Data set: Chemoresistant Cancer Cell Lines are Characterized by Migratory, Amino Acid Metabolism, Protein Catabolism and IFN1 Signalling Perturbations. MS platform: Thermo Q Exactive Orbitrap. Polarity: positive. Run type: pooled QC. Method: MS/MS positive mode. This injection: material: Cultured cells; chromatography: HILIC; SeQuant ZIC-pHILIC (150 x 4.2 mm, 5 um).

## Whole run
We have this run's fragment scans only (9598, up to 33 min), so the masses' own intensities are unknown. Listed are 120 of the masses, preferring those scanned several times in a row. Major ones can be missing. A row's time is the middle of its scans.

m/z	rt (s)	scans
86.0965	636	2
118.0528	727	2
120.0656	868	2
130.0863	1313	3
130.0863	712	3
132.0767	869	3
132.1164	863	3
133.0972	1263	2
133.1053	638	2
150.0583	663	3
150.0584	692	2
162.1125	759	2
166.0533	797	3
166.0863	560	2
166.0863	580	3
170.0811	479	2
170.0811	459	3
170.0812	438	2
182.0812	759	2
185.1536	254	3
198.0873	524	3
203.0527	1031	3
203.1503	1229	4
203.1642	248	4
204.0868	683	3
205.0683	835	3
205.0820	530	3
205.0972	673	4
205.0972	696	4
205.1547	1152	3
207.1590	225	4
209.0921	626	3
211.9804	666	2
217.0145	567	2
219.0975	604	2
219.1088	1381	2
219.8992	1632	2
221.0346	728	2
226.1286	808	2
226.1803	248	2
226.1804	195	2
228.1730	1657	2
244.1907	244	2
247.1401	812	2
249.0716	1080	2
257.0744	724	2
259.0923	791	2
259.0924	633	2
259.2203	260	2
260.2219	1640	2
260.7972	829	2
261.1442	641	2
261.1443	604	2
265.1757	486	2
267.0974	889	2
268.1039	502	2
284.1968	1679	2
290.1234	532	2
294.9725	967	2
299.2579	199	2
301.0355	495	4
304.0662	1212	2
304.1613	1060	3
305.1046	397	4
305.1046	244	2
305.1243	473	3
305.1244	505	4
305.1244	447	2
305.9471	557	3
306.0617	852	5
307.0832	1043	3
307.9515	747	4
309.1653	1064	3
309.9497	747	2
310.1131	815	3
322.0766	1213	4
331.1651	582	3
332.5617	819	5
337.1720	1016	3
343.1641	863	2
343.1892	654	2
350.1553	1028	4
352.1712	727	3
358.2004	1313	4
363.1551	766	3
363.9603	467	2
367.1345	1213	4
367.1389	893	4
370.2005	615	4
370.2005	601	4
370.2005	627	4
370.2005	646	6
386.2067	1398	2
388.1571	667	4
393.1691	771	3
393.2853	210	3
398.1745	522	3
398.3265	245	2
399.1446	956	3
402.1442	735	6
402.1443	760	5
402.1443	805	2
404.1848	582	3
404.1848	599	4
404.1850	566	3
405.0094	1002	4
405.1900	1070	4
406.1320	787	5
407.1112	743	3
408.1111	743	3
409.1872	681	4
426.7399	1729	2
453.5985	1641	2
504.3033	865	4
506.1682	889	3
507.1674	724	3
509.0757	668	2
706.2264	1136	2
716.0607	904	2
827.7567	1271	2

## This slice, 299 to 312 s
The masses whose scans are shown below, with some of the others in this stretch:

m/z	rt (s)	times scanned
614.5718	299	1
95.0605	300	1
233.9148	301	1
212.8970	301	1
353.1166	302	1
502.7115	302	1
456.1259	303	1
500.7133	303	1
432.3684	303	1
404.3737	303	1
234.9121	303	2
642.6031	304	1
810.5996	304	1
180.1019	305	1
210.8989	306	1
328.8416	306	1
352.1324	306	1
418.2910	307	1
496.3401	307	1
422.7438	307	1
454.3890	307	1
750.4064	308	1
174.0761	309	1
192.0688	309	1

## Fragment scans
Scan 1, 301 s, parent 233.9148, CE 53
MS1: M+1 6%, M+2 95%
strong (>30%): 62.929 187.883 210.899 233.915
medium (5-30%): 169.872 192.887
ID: Likely inorganic or metal-containing ion. Estimated probability 0.80.

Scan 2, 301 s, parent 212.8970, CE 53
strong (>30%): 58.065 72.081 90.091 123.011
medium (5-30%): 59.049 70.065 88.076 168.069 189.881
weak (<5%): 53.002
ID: No annotation. The spectrum may be mixed.

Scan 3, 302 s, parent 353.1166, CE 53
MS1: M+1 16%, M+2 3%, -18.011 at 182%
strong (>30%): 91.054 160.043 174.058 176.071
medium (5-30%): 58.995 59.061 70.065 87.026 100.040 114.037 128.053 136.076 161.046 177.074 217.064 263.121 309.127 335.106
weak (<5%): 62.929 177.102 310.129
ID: [M+H]+ of C16H20N2O5S; best candidate, uncertain: Benzylpenicilloic acid, CC1(C)SC(C(NC(=O)Cc2ccccc2)C(=O)O)NC1C(=O)O. Estimated probability 0.67.
Ranked candidates for C16H20N2O5S [M+H]+: Benzylpenicilloic acid, CC1(C)SC(C(NC(=O)Cc2ccccc2)C(=O)O)NC1C(=O)O 0.67; CC1(C)C(C(=O)O)N2C(=O)C(NC(=O)Cc3ccccc3)C2[SH]1O 0.07; other 0.26
Peak assignments: 58.995 = C2H3S+; 59.061 = C2H7N2+; 70.065 = C4H8N+; 87.026 = C4H7S+; 91.054 = C7H7+; 100.040 = C4H6NO2+; 114.037 = C5H8NS+; 128.053 = C6H10NS+; 136.076 = C8H10NO+; 160.043 = C6H10NO2S+; 174.058 = C7H12NO2S+; 176.071 = C10H10NO2+; 177.102 = C10H13N2O+; 217.064 = C8H13N2O3S+; 263.121 = C14H19N2OS+ loss of C2H2O4; 309.127 = C15H21N2O3S+ loss of CO2; 335.106 = C16H19N2O4S+ loss of H2O

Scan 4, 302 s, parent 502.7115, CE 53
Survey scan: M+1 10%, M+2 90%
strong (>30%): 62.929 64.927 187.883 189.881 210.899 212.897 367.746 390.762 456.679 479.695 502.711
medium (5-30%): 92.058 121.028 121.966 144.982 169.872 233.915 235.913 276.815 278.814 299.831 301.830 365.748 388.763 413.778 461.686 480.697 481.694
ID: Likely inorganic or metal-containing ion. Estimated probability 0.80.

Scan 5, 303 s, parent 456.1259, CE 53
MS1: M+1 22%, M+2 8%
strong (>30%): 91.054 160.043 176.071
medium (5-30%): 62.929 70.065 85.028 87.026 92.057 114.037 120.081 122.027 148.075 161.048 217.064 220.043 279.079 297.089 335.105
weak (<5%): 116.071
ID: C19H26N3O6S2+; most likely C19H25N3O6S2 as [M+H]+. No structure assigned. Estimated probability 0.87.
Ranked candidates for C19H25N3O6S2 [M+H]+: benzylpenicilloyl-cysteine, CC1(C)SC(C(NC(=O)Cc2ccccc2)C(=O)NC(CS)C(=O)O)NC1C(=O)O 0.47; other 0.53
Peak assignments: 70.065 = C4H8N+; 85.028 = C4H5O2+; 87.026 = C4H7S+; 91.054 = C7H7+; 114.037 = C5H8NS+; 116.071 = C5H10NO2+; 120.081 = C8H10N+; 122.027 = C3H8NO2S+; 148.075 = C9H10NO+; 160.043 = C6H10NO2S+; 176.071 = C10H10NO2+; 220.043 = C11H10NO2S+; 279.079 = C13H15N2O3S+

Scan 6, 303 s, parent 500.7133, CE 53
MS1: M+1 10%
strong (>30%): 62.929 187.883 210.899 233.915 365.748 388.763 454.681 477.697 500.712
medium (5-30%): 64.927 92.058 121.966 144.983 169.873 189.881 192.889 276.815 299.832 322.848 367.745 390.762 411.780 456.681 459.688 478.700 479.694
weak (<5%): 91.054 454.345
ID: Likely inorganic or metal-containing ion. Estimated probability 0.80.

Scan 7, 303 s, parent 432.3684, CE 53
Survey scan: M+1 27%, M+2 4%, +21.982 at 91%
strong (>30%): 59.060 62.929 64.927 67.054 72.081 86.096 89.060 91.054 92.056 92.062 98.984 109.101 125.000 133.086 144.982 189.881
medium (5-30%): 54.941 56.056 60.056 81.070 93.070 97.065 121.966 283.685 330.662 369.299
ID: Low-mass fragments fit 133.086 C6H13O3+, 109.101 C8H13+, 97.065 C6H9O+, 93.070 C7H9+, 91.054 C7H7+, 89.060 C4H9O2+, 86.096 C5H12N+, 81.070 C6H9+, 72.081 C4H10N+, 67.054 C5H7+, 59.060 C2H7N2+. Possible markers: 133.086 (polyethylene glycol unit), 91.054 (benzyl or tropylium), 89.060 (polyethylene glycol unit).

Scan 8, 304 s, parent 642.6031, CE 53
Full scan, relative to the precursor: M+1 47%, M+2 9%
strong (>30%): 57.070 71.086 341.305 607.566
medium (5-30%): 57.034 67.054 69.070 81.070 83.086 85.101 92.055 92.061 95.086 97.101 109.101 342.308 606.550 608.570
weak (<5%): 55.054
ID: Level 3: DG 18:0_18:0 | C39H76O5 | [M+NH4]+. Branching and the place of the chain on the backbone are not determined.
Peak assignments: 55.054 = C4H7+; 57.034 = C3H5O+; 57.070 = C4H9+; 67.054 = C5H7+; 69.070 = C5H9+; 71.086 = C5H11+; 81.070 = C6H9+; 83.086 = C6H11+; 85.101 = C6H13+; 95.086 = C7H11+; 97.101 = C7H13+; 109.101 = C8H13+; 341.305 = C21H41O3+; 607.566 = C39H75O4+ loss of H2O + NH3

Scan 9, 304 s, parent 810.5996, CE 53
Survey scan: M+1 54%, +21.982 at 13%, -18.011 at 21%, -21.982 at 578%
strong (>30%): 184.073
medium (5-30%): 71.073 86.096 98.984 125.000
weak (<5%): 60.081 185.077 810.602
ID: C46H85NO8P+; most likely C46H84NO8P as [M+H]+. No structure assigned. Estimated probability 0.94.
Peak assignments: 60.081 = C3H10N+; 86.096 = C5H12N+; 98.984 = H4O4P+; 125.000 = C2H6O4P+; 184.073 = C5H15NO4P+; 810.602 = C46H85NO8P+ precursor

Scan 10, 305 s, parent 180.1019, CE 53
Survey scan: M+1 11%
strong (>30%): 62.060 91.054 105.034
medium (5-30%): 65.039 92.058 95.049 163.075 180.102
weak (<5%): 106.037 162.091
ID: C10H14NO2+; most likely C10H13NO2 as [M+H]+. No structure assigned. Estimated probability 0.96. Likely class: Benzene and substituted derivatives.
Ranked candidates for C10H13NO2 [M+H]+: 2-aminoethyl 2-phenylacetate, NCCOC(=O)Cc1ccccc1 0.43; N-(2-hydroxyethyl)-2-phenylacetamide, O=C(Cc1ccccc1)NCCO 0.05; other 0.52
Peak assignments: 62.060 = C2H8NO+; 65.039 = C5H5+; 91.054 = C7H7+ loss of C3H7NO2; 95.049 = C6H7O+ loss of C4H7NO; 105.034 = C7H5O+ loss of C3H9NO; 162.091 = C10H12NO+ loss of H2O; 163.075 = C10H11O2+ loss of NH3; 180.102 = C10H14NO2+ precursor

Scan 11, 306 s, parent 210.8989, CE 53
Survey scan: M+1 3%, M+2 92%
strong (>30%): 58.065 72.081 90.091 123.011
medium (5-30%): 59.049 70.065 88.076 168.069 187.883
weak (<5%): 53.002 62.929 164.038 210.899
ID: Unknown.

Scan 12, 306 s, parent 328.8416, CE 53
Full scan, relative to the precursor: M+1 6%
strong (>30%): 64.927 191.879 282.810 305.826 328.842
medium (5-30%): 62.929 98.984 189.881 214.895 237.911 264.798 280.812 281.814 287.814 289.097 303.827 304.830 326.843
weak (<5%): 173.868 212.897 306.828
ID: Likely inorganic or metal-containing ion. Estimated probability 0.80.

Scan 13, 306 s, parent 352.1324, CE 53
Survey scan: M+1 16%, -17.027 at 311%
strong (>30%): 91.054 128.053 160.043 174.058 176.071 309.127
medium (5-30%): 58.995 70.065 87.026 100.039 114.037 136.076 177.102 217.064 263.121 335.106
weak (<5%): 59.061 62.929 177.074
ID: Ion formula C16H22N3O4S+; adduct and structure open. Estimated probability 0.99.
Peak assignments: 58.995 = C2H3S+; 59.061 = C2H7N2+; 70.065 = C4H8N+; 87.026 = C4H7S+; 91.054 = C7H7+; 100.039 = C4H6NO2+; 114.037 = C5H8NS+; 128.053 = C6H10NS+; 136.076 = C8H10NO+; 160.043 = C6H10NO2S+; 174.058 = C7H12NO2S+; 176.071 = C10H10NO2+; 177.102 = C10H13N2O+; 217.064 = C8H13N2O3S+; 263.121 = C14H19N2OS+ loss of C2H3NO3; 309.127 = C15H21N2O3S+ loss of HNCO; 335.106 = C16H19N2O4S+ loss of NH3

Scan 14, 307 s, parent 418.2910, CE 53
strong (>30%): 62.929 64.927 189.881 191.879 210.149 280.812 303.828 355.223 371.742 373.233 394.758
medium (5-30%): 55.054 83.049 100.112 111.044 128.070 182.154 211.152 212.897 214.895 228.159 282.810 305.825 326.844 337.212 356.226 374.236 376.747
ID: Neutral losses: C2H7N to 373.233. Low-mass fragments fit 128.070 C6H10NO2+, 111.044 C6H7O2+, 100.112 C6H14N+, 83.049 C5H7O+, 55.054 C4H7+. The spectrum may be mixed.

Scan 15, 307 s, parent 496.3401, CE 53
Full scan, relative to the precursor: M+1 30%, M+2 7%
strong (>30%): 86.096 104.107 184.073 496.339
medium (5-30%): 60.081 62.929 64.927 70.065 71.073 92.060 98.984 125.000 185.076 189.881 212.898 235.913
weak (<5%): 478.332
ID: Lipid: LPC 16:0 (C24H50NO7P, [M+H]+).
Peak assignments: 60.081 = C3H10N+; 70.065 = C4H8N+; 86.096 = C5H12N+; 98.984 = H4O4P+; 104.107 = C5H14NO+; 125.000 = C2H6O4P+; 184.073 = C5H15NO4P+; 496.339 = C24H51NO7P+ precursor

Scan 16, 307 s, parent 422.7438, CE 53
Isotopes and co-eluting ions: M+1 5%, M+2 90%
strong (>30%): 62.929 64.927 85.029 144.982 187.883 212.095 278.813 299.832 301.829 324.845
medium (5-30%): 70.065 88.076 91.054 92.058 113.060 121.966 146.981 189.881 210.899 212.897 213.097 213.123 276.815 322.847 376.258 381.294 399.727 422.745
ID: Likely inorganic or metal-containing ion. Estimated probability 0.80.

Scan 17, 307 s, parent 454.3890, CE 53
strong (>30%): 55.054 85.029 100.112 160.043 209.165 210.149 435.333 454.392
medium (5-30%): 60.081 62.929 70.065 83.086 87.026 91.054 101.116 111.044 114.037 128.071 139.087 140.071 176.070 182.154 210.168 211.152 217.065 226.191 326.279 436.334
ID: Low-mass fragments fit 140.071 C7H10NO2+, 139.087 C7H11N2O+, 128.071 C6H10NO2+, 111.044 C6H7O2+, 100.112 C6H14N+, 91.054 C7H7+, 85.029 C4H5O2+, 83.086 C6H11+, 70.065 C4H8N+, 60.081 C3H10N+, 55.054 C4H7+. Possible markers: 91.054 (benzyl or tropylium), 85.029 (the acylcarnitine marker). The spectrum may be mixed.

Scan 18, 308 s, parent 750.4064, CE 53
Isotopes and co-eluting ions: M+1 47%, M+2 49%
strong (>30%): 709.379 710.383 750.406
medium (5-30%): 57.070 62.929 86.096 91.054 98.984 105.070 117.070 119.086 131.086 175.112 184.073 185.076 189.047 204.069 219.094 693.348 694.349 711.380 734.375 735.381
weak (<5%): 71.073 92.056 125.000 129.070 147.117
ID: Tentative composition C39H60NO13+. This spectrum alone may not be enough to confirm it. Estimated probability 0.75.
Peak assignments: 57.070 = C4H9+; 91.054 = C7H7+; 105.070 = C8H9+; 117.070 = C9H9+; 119.086 = C9H11+; 129.070 = C10H9+; 131.086 = C10H11+; 147.117 = C11H15+; 175.112 = C12H15O+; 693.348 = C36H53O13+ loss of C3H7N; 709.379 = C37H57O13+ loss of C2H3N; 734.375 = C38H56NO13+ loss of CH4; 750.406 = C39H60NO13+ precursor

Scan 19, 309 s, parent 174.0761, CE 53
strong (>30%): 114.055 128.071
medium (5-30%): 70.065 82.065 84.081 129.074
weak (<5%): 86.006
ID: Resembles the [M+H]+ spectrum of 3-hydroxypropionyl proline (O=C(O)C1CCCN1C(=O)CCO, m/z 188.0917); the precursor differs by -CH2. So [M+H]+ of C7H11NO4. Reads as one CH2 fewer (demethylated form or lower homolog). The link is tentative.
Peak assignments: 70.065 = C4H8N+; 84.081 = C5H10N+ loss of C2H2O4; 114.055 = C5H8NO2+ loss of C2H4O2; 128.071 = C6H10NO2+ loss of CH2O2

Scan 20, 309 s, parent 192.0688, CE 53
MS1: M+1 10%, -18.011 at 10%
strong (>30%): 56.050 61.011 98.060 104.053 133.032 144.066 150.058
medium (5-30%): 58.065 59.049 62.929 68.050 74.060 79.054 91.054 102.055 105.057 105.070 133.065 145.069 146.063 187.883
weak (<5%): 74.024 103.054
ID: Formula C7H13NO3S, ion [M+H]+. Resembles N-acetyl-dl-methionine (CSCCC(NC(C)=O)C(=O)O) but not peak for peak; possibly an isomer. Alternative with the same formula: CCCC(=O)NC(CS)C(=O)O.
Peak assignments: 56.050 = C3H6N+; 61.011 = C2H5S+; 68.050 = C4H6N+; 74.024 = C2H4NO2+; 74.060 = C3H8NO+; 98.060 = C5H8NO+ loss of C2H6O2S; 102.055 = C4H8NO2+ loss of C3H6OS; 104.053 = C4H10NS+ loss of C3H4O3; 133.032 = C5H9O2S+ loss of C2H5NO; 144.066 = C6H10NO3+ loss of CH4S; 146.063 = C6H12NOS+ loss of CH2O2; 150.058 = C5H12NO2S+ loss of C2H2O

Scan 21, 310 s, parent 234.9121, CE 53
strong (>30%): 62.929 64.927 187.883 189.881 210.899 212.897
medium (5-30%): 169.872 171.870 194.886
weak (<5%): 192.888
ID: Likely inorganic or metal-containing ion. Estimated probability 0.80. The spectrum may be mixed.

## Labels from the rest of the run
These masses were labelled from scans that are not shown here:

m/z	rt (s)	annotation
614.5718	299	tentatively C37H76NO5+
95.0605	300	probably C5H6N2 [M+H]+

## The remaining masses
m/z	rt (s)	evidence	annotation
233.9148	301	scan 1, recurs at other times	probably an inorganic or metal-containing ion (perhaps background, or a peak's tail)
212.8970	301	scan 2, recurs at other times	unknown (perhaps background, or a peak's tail)
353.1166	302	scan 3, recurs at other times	tentatively Benzylpenicilloic acid, C16H20N2O5S [M+H]+ (perhaps background, or a peak's tail)
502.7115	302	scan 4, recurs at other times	probably an inorganic or metal-containing ion (perhaps background, or a peak's tail)
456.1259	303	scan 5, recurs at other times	probably C19H25N3O6S2 [M+H]+ (perhaps background, or a peak's tail)
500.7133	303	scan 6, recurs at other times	probably an inorganic or metal-containing ion (perhaps background, or a peak's tail)
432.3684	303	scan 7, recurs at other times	unknown (perhaps background, or a peak's tail)
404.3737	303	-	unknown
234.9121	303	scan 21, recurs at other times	probably an inorganic or metal-containing ion (perhaps background, or a peak's tail)
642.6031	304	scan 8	DG 18:0_18:0, C39H76O5 [M+NH4]+
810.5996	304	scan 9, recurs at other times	probably C46H84NO8P [M+H]+ (perhaps background, or a peak's tail)
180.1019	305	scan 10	probably C10H13NO2 [M+H]+
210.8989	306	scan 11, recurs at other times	unknown (perhaps background, or a peak's tail)
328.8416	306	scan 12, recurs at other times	probably an inorganic or metal-containing ion (perhaps background, or a peak's tail)
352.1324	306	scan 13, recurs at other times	C16H22N3O4S+ (perhaps background, or a peak's tail)
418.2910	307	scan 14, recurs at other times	unknown (perhaps background, or a peak's tail)
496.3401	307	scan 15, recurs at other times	LPC 16:0, C24H50NO7P [M+H]+ (perhaps background, or a peak's tail)
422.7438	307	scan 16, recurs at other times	probably an inorganic or metal-containing ion (perhaps background, or a peak's tail)
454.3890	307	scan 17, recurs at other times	unknown (perhaps background, or a peak's tail)
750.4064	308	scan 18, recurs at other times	tentatively C39H60NO13+ (perhaps background, or a peak's tail)
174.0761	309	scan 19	probably C7H11NO4 [M+H]+
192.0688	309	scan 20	tentatively N-acetyl-dl-methionine or an isomer, C7H13NO3S [M+H]+